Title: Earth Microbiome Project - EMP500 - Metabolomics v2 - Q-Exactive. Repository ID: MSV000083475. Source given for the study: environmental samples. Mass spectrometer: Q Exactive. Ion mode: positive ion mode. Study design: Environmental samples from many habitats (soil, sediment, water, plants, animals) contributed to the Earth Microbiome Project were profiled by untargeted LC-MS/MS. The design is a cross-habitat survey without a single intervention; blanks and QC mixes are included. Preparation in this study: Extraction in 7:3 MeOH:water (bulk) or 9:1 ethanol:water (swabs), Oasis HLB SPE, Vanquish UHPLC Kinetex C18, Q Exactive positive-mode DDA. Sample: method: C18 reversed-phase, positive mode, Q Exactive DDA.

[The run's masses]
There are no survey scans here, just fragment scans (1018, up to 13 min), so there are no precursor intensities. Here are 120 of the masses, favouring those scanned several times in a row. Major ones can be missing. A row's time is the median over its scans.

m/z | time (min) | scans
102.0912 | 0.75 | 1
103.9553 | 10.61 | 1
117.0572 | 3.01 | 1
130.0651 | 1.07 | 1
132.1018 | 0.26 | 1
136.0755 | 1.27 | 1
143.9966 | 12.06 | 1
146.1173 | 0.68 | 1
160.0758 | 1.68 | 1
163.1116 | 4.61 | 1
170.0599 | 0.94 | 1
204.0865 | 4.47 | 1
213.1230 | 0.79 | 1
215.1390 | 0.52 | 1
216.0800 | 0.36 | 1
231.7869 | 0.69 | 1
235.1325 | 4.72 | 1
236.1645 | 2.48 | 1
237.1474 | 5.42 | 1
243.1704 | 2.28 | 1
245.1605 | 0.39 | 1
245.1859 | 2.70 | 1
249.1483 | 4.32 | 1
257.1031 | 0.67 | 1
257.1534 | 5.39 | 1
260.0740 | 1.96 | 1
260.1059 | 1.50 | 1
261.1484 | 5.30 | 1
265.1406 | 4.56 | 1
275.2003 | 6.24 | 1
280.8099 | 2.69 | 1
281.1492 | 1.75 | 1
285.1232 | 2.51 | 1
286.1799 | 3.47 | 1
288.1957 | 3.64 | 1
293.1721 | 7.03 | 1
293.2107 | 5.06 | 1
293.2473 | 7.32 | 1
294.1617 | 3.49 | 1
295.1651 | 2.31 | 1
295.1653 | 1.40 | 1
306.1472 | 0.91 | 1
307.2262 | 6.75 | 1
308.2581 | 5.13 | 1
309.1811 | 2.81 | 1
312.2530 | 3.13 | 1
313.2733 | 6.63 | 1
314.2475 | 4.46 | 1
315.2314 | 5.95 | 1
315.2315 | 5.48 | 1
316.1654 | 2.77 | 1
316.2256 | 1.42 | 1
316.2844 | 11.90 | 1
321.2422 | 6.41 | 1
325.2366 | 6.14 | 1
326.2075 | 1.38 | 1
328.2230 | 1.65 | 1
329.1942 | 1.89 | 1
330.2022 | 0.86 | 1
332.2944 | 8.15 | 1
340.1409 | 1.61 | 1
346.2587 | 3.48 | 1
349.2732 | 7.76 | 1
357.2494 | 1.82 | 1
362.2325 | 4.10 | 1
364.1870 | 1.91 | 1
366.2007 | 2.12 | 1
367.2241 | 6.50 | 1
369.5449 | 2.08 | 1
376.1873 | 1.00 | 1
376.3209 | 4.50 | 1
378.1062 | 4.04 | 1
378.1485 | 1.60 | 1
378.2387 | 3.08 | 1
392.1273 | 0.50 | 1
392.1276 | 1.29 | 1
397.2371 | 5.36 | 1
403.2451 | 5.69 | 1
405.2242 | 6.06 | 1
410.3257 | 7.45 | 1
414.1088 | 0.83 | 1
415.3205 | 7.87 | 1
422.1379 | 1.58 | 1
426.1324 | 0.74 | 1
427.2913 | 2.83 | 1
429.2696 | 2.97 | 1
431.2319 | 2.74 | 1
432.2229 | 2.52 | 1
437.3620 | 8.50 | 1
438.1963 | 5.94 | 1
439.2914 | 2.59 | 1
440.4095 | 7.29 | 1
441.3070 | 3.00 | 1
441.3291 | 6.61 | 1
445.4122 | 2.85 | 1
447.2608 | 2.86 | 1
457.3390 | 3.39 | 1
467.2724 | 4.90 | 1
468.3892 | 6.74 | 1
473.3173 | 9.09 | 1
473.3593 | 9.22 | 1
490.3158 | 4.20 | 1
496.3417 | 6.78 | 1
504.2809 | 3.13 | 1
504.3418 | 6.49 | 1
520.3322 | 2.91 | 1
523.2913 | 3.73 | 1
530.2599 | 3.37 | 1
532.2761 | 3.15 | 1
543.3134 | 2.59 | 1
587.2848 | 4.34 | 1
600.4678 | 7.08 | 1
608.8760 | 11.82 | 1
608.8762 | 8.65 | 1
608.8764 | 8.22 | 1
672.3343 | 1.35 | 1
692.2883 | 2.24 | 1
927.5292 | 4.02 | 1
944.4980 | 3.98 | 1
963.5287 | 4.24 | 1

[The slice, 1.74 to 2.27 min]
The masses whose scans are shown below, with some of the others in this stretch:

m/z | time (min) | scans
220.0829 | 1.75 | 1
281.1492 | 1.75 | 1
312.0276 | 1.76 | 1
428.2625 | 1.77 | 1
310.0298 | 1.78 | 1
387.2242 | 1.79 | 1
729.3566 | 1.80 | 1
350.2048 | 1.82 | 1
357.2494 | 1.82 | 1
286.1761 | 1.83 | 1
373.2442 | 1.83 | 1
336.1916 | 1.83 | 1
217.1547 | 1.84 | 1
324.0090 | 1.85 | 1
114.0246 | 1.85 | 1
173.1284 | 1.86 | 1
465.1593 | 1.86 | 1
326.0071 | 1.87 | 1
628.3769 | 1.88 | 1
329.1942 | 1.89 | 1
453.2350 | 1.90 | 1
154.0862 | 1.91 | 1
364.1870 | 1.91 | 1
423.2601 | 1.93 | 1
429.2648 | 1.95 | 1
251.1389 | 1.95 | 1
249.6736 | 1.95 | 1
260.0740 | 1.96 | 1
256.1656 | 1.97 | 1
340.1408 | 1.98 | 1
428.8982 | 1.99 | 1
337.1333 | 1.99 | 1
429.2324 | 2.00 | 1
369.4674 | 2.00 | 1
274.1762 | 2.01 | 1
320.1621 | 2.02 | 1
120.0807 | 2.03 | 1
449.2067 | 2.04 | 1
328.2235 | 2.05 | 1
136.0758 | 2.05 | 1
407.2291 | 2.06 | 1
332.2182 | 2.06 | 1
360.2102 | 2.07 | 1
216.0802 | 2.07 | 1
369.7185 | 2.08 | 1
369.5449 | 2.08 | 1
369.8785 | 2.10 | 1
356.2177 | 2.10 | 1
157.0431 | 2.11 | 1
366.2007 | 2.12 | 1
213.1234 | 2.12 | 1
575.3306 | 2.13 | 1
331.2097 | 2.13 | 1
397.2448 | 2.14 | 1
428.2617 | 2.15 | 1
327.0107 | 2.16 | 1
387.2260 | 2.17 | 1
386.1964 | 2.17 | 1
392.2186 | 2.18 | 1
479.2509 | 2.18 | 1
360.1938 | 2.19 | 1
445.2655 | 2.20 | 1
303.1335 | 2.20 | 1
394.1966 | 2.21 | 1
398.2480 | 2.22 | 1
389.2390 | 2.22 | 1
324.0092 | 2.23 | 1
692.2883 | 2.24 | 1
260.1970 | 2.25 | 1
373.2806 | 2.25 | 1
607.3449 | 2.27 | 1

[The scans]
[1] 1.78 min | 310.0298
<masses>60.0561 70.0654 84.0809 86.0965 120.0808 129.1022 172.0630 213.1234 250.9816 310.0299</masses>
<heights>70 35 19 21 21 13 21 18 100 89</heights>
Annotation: Fragment formulas: 250.9816 C10H8BrN2O+, 120.0808 C8H10N+, 70.0654 C4H8N+. Likely formula C11H12BrN5O ([M+H]+, ion C11H13BrN5O+). Likely class: Carboxylic acids and derivatives.
Ranked candidates for C11H12BrN5O [M+H]+:
Monobromoisophakellin, NC1=NC23CCCN2C(=O)c2[nH]cc(Br)c2C3N1, p=9%
monobromophakellin, NC1=NC23CCCN2C(=O)c2cc(Br)cn2C3N1, p=5%
NC1=NC2n3c(Br)ccc3C(=O)N3CCCC23N1, p=5%
not listed, p=81%

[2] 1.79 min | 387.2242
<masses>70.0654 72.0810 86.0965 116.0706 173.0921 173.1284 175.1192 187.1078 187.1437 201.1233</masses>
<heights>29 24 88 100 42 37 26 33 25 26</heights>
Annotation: Assigned product ions: 173.1284 C8H17N2O2+, 173.0921 C7H13N2O3+, 116.0706 C5H10NO2+, 86.0965 C5H12N+. Tentative composition C17H31N4O6+.

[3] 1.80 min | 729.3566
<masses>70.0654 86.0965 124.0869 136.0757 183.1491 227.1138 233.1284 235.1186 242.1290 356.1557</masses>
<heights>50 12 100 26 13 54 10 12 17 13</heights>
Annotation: Fragment formulas: 227.1138 C9H15N4O3+, 136.0757 C8H10NO+, 124.0869 C6H10N3+, 70.0654 C4H8N+. Likely formula C34H48N8O10 ([M+H]+, ion C34H49N8O10+). Likely class: Polypeptides.

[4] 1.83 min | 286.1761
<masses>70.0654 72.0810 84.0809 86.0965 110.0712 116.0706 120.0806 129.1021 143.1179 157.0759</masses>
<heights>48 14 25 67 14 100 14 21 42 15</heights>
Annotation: Fragments: 143.1179 C7H15N2O+, 129.1021 C6H13N2O+, 116.0706 C5H10NO2+, 86.0965 C5H12N+, 84.0809 C5H10N+, 70.0654 C4H8N+. Likely formula C13H23N3O4 ([M+H]+, ion C13H24N3O4+).
Ranked candidates for C13H23N3O4 [M+H]+:
Gly-Ile-Pro, CCC(C)C(NC(=O)CN)C(=O)N1CCCC1C(=O)O, p=33%
CC(C)CC(N)C(=O)NCC(=O)N1CCCC1C(=O)O, p=4%
Gly-Leu-Pro, CC(C)CC(NC(=O)CN)C(=O)N1CCCC1C(=O)O, p=4%
not listed, p=59%

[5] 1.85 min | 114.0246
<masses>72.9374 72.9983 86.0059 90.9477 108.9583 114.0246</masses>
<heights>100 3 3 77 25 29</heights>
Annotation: Likely inorganic or metal-containing ion.

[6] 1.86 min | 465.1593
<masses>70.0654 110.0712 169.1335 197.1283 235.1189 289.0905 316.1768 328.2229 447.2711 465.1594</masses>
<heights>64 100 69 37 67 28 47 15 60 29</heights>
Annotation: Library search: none. No confident formula. Small ions: 169.1335 C9H17N2O+, 110.0712 C5H8N3+, 70.0654 C4H8N+.

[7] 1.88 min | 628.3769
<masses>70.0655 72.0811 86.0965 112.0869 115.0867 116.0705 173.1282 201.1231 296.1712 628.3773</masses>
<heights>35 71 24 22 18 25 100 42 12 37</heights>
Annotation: Assigned ions: 201.1231 C9H17N2O3+, 173.1282 C8H17N2O2+, 72.0811 C4H10N+. Likely formula C27H49N9O8 ([M+H]+, ion C27H50N9O8+).

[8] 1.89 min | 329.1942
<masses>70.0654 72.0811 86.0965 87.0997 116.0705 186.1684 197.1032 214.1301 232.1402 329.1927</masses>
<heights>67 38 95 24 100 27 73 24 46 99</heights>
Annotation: Assigned product ions: 232.1402 C8H18N5O3+, 197.1032 C8H13N4O2+, 116.0705 C5H10NO2+, 86.0965 C5H12N+, 72.0811 C4H10N+, 70.0654 C4H8N+. Likely formula C13H24N6O4 ([M+H]+, ion C13H25N6O4+). Likely class: Polypeptides.

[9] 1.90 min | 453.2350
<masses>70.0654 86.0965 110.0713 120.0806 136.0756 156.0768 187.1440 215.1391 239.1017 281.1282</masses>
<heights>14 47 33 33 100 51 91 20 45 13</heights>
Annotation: Fragments: 187.1440 C9H19N2O2+, 136.0756 C8H10NO+. Likely formula C21H32N4O7 ([M+H]+, ion C21H33N4O7+). Likely class: Polypeptides.

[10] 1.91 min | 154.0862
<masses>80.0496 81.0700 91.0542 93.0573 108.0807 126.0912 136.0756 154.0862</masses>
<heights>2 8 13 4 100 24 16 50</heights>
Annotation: Fragments: 126.0912 C7H12NO+, 108.0807 C7H10N+. The ion is C8H12NO2+.

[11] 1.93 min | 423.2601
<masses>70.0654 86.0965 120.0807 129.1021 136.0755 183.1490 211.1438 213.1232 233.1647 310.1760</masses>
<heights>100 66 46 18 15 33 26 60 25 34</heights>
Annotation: Assigned ions: 213.1232 C10H17N2O3+, 86.0965 C5H12N+, 70.0654 C4H8N+. Likely formula C21H34N4O5 ([M+H]+, ion C21H35N4O5+). Likely class: Polypeptides.
Ranked candidates for C21H34N4O5 [M+H]+:
CC(C)CC(N)C(=O)N1CCCC1C(=O)N1CCCC1C(=O)N1CCCC1C(=O)O (in silico), p=12%
CCC(C)C(N)C(=O)N1CCCC1C(=O)N1CCCC1C(=O)N1CCCC1C(=O)O (in silico), p=9%
not listed, p=79%

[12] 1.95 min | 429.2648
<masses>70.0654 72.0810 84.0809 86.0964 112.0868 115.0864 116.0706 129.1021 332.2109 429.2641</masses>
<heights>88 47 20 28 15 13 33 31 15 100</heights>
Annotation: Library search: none. No confident formula. Small ions: 129.1021 C6H13N2O+, 116.0706 C5H10NO2+, 86.0964 C5H12N+, 72.0810 C4H10N+, 70.0654 C4H8N+.

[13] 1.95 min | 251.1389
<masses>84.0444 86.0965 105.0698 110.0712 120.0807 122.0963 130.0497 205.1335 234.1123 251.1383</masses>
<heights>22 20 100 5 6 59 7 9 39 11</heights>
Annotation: Peaks explained: 234.1123 C13H16NO3+, 122.0963 C8H12N+, 105.0698 C8H9+. Likely formula C13H18N2O3 ([M+H]+, ion C13H19N2O3+). Likely class: Carboxylic acids and derivatives.
Ranked candidates for C13H18N2O3 [M+H]+:
2-amino-5-oxo-5-(2-phenylethylamino)pentanoic acid, NC(CCC(=O)NCCc1ccccc1)C(=O)O (in silico), p=23%
not listed, p=77%

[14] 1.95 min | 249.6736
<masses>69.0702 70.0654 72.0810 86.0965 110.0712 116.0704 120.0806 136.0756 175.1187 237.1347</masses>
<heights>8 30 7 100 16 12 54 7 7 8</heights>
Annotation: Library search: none. No confident formula.

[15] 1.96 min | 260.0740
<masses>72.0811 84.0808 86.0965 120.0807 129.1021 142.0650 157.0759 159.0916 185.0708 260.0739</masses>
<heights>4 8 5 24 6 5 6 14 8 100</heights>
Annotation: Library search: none. No confident formula. Small ions: 142.0650 C10H8N+, 120.0807 C8H10N+, 72.0811 C4H10N+.

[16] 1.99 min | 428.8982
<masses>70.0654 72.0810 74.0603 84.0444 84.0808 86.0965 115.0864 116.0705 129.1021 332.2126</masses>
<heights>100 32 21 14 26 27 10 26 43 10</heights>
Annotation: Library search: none. No confident formula. Small ions: 129.1021 C6H13N2O+, 86.0965 C5H12N+, 84.0808 C5H10N+, 72.0810 C4H10N+, 70.0654 C4H8N+.

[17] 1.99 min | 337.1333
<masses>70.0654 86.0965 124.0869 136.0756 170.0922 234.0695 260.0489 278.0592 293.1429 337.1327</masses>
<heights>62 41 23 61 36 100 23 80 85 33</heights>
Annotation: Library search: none. Candidate ion formulas, none certain: C15H21N4O3S+, score 0.09. Precursor loses CO2 to 293.1429, C3H9N to 278.0592. Small ions: 170.0922 C7H12N3O2+, 136.0756 C8H10NO+, 124.0869 C6H10N3+, 86.0965 C5H12N+, 70.0654 C4H8N+.

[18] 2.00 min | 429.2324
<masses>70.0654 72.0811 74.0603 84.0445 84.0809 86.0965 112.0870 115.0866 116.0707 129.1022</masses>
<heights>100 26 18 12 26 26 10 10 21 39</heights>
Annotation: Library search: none. No confident formula. Small ions: 129.1022 C6H13N2O+, 86.0965 C5H12N+, 84.0809 C5H10N+, 72.0811 C4H10N+, 70.0654 C4H8N+.

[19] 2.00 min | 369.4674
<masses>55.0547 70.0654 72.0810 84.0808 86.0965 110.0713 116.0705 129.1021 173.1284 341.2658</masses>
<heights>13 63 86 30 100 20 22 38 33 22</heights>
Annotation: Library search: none. No confident formula. Small ions: 129.1021 C6H13N2O+, 86.0965 C5H12N+, 84.0808 C5H10N+, 72.0810 C4H10N+, 70.0654 C4H8N+.

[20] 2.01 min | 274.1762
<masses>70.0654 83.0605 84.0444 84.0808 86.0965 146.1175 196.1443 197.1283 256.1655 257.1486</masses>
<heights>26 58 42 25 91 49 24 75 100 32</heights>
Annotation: Likely formula C12H23N3O4 ([M+H]+, ion C12H24N3O4+). Likely class: Carboxylic acids and derivatives.
Ranked candidates for C12H23N3O4 [M+H]+:
COC(=O)C(CC(C)C)NC(=O)C(N)CCC(N)=O (in silico), p=18%
not listed, p=82%

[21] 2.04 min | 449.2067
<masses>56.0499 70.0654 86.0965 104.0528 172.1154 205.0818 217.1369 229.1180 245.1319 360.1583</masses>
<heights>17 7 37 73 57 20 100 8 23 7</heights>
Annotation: Assigned ions: 217.1369 C10H21N2OS+, 104.0528 C4H10NS+. Likely formula C18H32N4O7S ([M+H]+, ion C18H33N4O7S+). Likely class: Polypeptides.
Ranked candidates for C18H32N4O7S [M+H]+:
CSCCC(N)C(=O)NC(CC(C)C)C(=O)NC(CC(=O)O)C(=O)NC(C)C(=O)O (in silico), p=11%
not listed, p=89%

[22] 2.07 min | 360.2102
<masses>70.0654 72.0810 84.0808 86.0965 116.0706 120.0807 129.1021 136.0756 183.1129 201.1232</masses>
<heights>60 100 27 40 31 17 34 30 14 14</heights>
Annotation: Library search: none. Candidate ion formulas, none certain: C20H30N3OS+, score 0.18. Small ions: 129.1021 C6H13N2O+, 116.0706 C5H10NO2+, 86.0965 C5H12N+, 72.0810 C4H10N+, 70.0654 C4H8N+.

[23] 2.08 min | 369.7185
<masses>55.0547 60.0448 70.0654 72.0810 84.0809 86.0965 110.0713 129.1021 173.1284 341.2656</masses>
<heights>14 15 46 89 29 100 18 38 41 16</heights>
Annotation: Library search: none. No confident formula. Small ions: 129.1021 C6H13N2O+, 86.0965 C5H12N+, 84.0809 C5H10N+, 72.0810 C4H10N+, 70.0654 C4H8N+.

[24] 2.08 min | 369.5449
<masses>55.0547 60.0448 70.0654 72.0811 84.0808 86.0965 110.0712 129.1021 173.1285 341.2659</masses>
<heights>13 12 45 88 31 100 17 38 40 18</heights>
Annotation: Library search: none. No confident formula. Small ions: 129.1021 C6H13N2O+, 86.0965 C5H12N+, 84.0808 C5H10N+, 72.0811 C4H10N+, 70.0654 C4H8N+.

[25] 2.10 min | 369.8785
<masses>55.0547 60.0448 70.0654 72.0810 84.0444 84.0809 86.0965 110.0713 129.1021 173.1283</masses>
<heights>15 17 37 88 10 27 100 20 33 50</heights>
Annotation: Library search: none. No confident formula. Small ions: 129.1021 C6H13N2O+, 86.0965 C5H12N+, 84.0809 C5H10N+, 72.0810 C4H10N+, 70.0654 C4H8N+.

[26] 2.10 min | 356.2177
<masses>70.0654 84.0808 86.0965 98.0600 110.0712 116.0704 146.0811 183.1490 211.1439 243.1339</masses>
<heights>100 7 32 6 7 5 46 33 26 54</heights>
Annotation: Assigned ions: 243.1339 C11H19N2O4+, 146.0811 C6H12NO3+, 70.0654 C4H8N+. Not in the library, but it fragments like diprotin A (CCC(C)C(N)C(=O)N1CCCC1C(=O)NC(C(=O)O)C(C)CC) offset by +13.9793 = +O -H2. (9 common, 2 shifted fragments) Ion C17H30N3O5+, neutral C17H29N3O5. Likely change: CH2 oxidized to a carbonyl. The scaffold is a hypothesis.

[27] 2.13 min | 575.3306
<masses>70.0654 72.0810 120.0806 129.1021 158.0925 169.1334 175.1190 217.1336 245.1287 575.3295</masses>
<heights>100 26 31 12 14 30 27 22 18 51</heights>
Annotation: Fragments: 217.1336 C13H17N2O+, 175.1190 C6H15N4O2+, 169.1334 C9H17N2O+, 120.0806 C8H10N+, 72.0810 C4H10N+, 70.0654 C4H8N+. Likely formula C27H42N8O6 ([M+H]+, ion C27H43N8O6+). Likely class: Polypeptides.

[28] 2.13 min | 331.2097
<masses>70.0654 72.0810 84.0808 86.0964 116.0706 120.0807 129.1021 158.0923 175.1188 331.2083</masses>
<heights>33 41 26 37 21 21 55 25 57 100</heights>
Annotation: Fragments: 175.1188 C6H15N4O2+, 129.1021 C6H13N2O+. Likely formula C13H26N6O4 ([M+H]+, ion C13H27N6O4+).

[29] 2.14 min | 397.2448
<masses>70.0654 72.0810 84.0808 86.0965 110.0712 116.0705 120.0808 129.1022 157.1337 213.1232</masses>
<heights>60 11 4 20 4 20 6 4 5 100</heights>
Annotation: Fragment formulas: 213.1232 C10H17N2O3+, 116.0705 C5H10NO2+, 86.0965 C5H12N+, 70.0654 C4H8N+. Likely formula C19H32N4O5 ([M+H]+, ion C19H33N4O5+).
Ranked candidates for C19H32N4O5 [M+H]+:
CC(C)CC(NC(=O)C(C)N)C(=O)N1CCCC1C(=O)N1CCCC1C(=O)O (in silico), p=9%
CCC(C)C(NC(=O)C(C)N)C(=O)N1CCCC1C(=O)N1CCCC1C(=O)O (in silico), p=7%
CC(C)CC(N)C(=O)NC(C)C(=O)N1CCCC1C(=O)N1CCCC1C(=O)O (in silico), p=3%
not listed, p=81%

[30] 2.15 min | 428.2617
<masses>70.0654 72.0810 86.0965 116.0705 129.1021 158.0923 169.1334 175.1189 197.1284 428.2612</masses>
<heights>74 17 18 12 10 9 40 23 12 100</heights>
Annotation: Fragments: 175.1189 C6H15N4O2+, 169.1334 C9H17N2O+, 70.0654 C4H8N+. Likely formula C18H33N7O5 ([M+H]+, ion C18H34N7O5+). Likely class: Polypeptides.
Ranked candidates for C18H33N7O5 [M+H]+:
CC(C)C(NC(=O)C1CCCN1)C(=O)NCC(=O)NC(CCCNC(=N)N)C(=O)O (in silico), p=20%
not listed, p=80%

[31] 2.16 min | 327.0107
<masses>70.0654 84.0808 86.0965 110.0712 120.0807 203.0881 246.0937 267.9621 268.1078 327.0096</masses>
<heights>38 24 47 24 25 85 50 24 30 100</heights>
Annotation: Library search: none. No confident formula. Small ions: 120.0807 C8H10N+, 110.0712 C5H8N3+, 86.0965 C5H12N+, 84.0808 C5H10N+, 70.0654 C4H8N+.

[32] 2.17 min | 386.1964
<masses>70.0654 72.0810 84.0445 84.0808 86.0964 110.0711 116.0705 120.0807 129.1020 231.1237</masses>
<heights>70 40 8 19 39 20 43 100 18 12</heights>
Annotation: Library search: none. No confident formula. Small ions: 120.0807 C8H10N+, 116.0705 C5H10NO2+, 86.0964 C5H12N+, 72.0810 C4H10N+, 70.0654 C4H8N+.

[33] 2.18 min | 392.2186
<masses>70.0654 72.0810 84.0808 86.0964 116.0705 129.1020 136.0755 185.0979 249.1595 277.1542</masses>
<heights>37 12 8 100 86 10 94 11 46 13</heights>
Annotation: Assigned ions: 277.1542 C15H21N2O3+, 249.1595 C14H21N2O2+, 136.0755 C8H10NO+, 116.0705 C5H10NO2+, 86.0964 C5H12N+, 70.0654 C4H8N+. Likely formula C20H29N3O5 ([M+H]+, ion C20H30N3O5+). Likely class: Carboxylic acids and derivatives.
Ranked candidates for C20H29N3O5 [M+H]+:
Leu-Tyr-Pro, CC(C)CC(N)C(=O)NC(Cc1ccc(O)cc1)C(=O)N1CCCC1C(=O)O, p=20%
Ile-Tyr-Pro, CCC(C)C(N)C(=O)NC(Cc1ccc(O)cc1)C(=O)N1CCCC1C(=O)O, p=11%
not listed, p=69%

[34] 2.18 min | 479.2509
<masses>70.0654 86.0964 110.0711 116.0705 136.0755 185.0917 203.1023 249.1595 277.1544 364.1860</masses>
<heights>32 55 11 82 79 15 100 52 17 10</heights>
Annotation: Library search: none. No confident formula. Small ions: 136.0755 C8H10NO+, 116.0705 C5H10NO2+, 110.0711 C5H8N3+, 86.0964 C5H12N+, 70.0654 C4H8N+.

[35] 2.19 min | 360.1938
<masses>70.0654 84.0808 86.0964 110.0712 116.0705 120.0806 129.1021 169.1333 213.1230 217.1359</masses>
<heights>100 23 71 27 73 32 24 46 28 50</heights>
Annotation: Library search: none. No confident formula. Small ions: 169.1333 C9H17N2O+, 120.0806 C8H10N+, 116.0705 C5H10NO2+, 86.0964 C5H12N+, 70.0654 C4H8N+.

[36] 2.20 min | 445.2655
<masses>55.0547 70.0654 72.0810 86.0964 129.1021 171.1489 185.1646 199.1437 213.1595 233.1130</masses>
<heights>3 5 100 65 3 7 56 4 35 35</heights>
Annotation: Fragments: 86.0964 C5H12N+, 72.0810 C4H10N+. Likely formula C20H36N4O7 ([M+H]+, ion C20H37N4O7+).
Ranked candidates for C20H36N4O7 [M+H]+:
CC(C)CC(N)C(=O)NC(C(=O)NC(C(=O)NC(CC(=O)O)C(=O)O)C(C)C)C(C)C (in silico), p=9%
CC(C)CC(NC(=O)C(N)C(C)C)C(=O)NC(C(=O)NC(CC(=O)O)C(=O)O)C(C)C (in silico), p=4%
not listed, p=87%

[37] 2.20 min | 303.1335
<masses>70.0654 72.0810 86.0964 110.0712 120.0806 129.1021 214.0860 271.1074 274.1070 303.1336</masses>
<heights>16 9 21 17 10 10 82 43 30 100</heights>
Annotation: Assigned ions: 271.1074 C15H15N2O3+, 214.0860 C13H12NO2+. The ion is C16H19N2O4+.

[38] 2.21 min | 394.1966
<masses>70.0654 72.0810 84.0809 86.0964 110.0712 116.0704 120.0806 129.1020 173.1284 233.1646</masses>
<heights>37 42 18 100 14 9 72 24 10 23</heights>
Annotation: Likely formula C19H27N3O6 ([M+H]+, ion C19H28N3O6+). Likely class: Carboxylic acids and derivatives.
Ranked candidates for C19H27N3O6 [M+H]+:
Ile-Phe-Asp, CCC(C)C(N)C(=O)NC(Cc1ccccc1)C(=O)NC(CC(=O)O)C(=O)O, p=51%
Leu-Phe-Asp, CC(C)CC(N)C(=O)NC(Cc1ccccc1)C(=O)NC(CC(=O)O)C(=O)O, p=9%
not listed, p=40%

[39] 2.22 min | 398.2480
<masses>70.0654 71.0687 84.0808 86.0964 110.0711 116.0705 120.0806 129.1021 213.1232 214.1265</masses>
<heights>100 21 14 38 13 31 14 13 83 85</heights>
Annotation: Likely formula C19H32N4O5 ([M+H]+, ion C19H33N4O5+). Likely class: Polypeptides. The selected precursor is its M+1 isotope peak.

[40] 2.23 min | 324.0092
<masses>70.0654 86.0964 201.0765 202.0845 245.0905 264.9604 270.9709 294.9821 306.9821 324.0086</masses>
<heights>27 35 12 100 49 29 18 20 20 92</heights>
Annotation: Fragment formulas: 306.9821 C11H8BrN4O2+, 294.9821 C10H8BrN4O2+, 264.9604 C10H6BrN2O2+, 70.0654 C4H8N+. Likely formula C11H10BrN5O2 ([M+H]+, ion C11H11BrN5O2+).

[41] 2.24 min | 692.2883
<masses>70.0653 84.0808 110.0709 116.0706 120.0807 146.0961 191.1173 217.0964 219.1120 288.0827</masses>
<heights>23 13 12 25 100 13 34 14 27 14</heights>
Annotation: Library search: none. No confident formula. Small ions: 146.0961 C10H12N+, 120.0807 C8H10N+, 116.0706 C5H10NO2+, 84.0808 C5H10N+, 70.0653 C4H8N+.

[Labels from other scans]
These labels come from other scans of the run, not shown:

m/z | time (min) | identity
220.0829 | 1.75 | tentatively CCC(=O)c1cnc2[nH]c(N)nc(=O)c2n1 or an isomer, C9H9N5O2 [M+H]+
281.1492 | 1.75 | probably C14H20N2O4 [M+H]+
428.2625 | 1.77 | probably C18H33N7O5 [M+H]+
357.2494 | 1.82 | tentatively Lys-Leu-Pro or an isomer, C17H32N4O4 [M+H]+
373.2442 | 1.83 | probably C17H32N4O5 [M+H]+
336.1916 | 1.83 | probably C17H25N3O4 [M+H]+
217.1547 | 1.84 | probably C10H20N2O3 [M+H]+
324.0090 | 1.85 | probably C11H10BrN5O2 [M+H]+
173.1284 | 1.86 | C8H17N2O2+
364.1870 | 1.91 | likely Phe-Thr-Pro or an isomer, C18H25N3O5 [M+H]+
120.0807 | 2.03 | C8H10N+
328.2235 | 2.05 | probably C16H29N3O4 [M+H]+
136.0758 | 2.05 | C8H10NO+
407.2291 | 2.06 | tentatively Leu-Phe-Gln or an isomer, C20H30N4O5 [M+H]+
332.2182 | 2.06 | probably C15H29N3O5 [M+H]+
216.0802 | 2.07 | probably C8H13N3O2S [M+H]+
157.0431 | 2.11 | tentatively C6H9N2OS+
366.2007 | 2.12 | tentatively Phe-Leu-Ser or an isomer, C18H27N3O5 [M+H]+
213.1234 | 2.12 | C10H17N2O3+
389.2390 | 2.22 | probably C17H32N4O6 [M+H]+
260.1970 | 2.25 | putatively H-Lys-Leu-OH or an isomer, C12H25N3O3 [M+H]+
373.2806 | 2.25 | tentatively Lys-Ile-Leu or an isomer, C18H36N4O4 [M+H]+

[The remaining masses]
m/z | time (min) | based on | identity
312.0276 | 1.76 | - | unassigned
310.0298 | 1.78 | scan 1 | probably C11H12BrN5O [M+H]+
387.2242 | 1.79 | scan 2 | tentatively C17H31N4O6+
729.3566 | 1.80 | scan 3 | probably C34H48N8O10 [M+H]+
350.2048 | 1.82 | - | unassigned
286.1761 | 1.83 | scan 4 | probably C13H23N3O4 [M+H]+
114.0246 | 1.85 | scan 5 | probably an inorganic or metal-containing ion
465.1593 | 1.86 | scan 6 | unassigned
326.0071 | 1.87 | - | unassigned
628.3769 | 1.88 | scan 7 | probably C27H49N9O8 [M+H]+
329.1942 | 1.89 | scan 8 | probably C13H24N6O4 [M+H]+
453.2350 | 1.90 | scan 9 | probably C21H32N4O7 [M+H]+
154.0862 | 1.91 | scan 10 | C8H12NO2+
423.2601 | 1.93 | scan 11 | probably C21H34N4O5 [M+H]+
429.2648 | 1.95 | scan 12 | unassigned
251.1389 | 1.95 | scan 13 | probably C13H18N2O3 [M+H]+
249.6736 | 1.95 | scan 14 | unassigned
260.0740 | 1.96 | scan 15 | unassigned
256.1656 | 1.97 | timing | probably [M+H-H2O]+ of the molecule that gives 274.1762 (C12H23N3O4)
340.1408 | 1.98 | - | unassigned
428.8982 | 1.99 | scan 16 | unassigned
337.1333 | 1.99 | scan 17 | unassigned
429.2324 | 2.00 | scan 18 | unassigned
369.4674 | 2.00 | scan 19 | unassigned
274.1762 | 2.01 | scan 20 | probably C12H23N3O4 [M+H]+
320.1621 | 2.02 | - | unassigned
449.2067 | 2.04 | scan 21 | probably C18H32N4O7S [M+H]+
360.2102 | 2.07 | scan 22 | unassigned
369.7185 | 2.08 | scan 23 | unassigned
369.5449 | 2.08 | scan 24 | unassigned
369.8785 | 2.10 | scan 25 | unassigned
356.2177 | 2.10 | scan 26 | C17H30N3O5+
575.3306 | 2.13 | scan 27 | probably C27H42N8O6 [M+H]+
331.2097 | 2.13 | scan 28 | probably C13H26N6O4 [M+H]+
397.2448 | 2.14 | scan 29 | probably C19H32N4O5 [M+H]+
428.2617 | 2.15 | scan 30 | probably C18H33N7O5 [M+H]+
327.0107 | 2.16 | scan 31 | unassigned
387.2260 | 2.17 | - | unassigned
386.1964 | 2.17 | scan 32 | unassigned
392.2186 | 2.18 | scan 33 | probably C20H29N3O5 [M+H]+
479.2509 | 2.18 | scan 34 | unassigned
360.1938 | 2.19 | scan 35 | unassigned
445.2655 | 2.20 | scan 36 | probably C20H36N4O7 [M+H]+
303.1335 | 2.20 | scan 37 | C16H19N2O4+
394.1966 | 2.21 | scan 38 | probably C19H27N3O6 [M+H]+
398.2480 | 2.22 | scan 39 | perhaps an isotope peak of C19H33N4O5+
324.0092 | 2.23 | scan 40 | probably C11H10BrN5O2 [M+H]+
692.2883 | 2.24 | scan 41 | unassigned
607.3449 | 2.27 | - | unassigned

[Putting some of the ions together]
- At 2.01 min, 2 masses probably come from one molecule, C12H23N3O4: 274.1762 [M+H]+ and 256.1656 [M+H-H2O]+.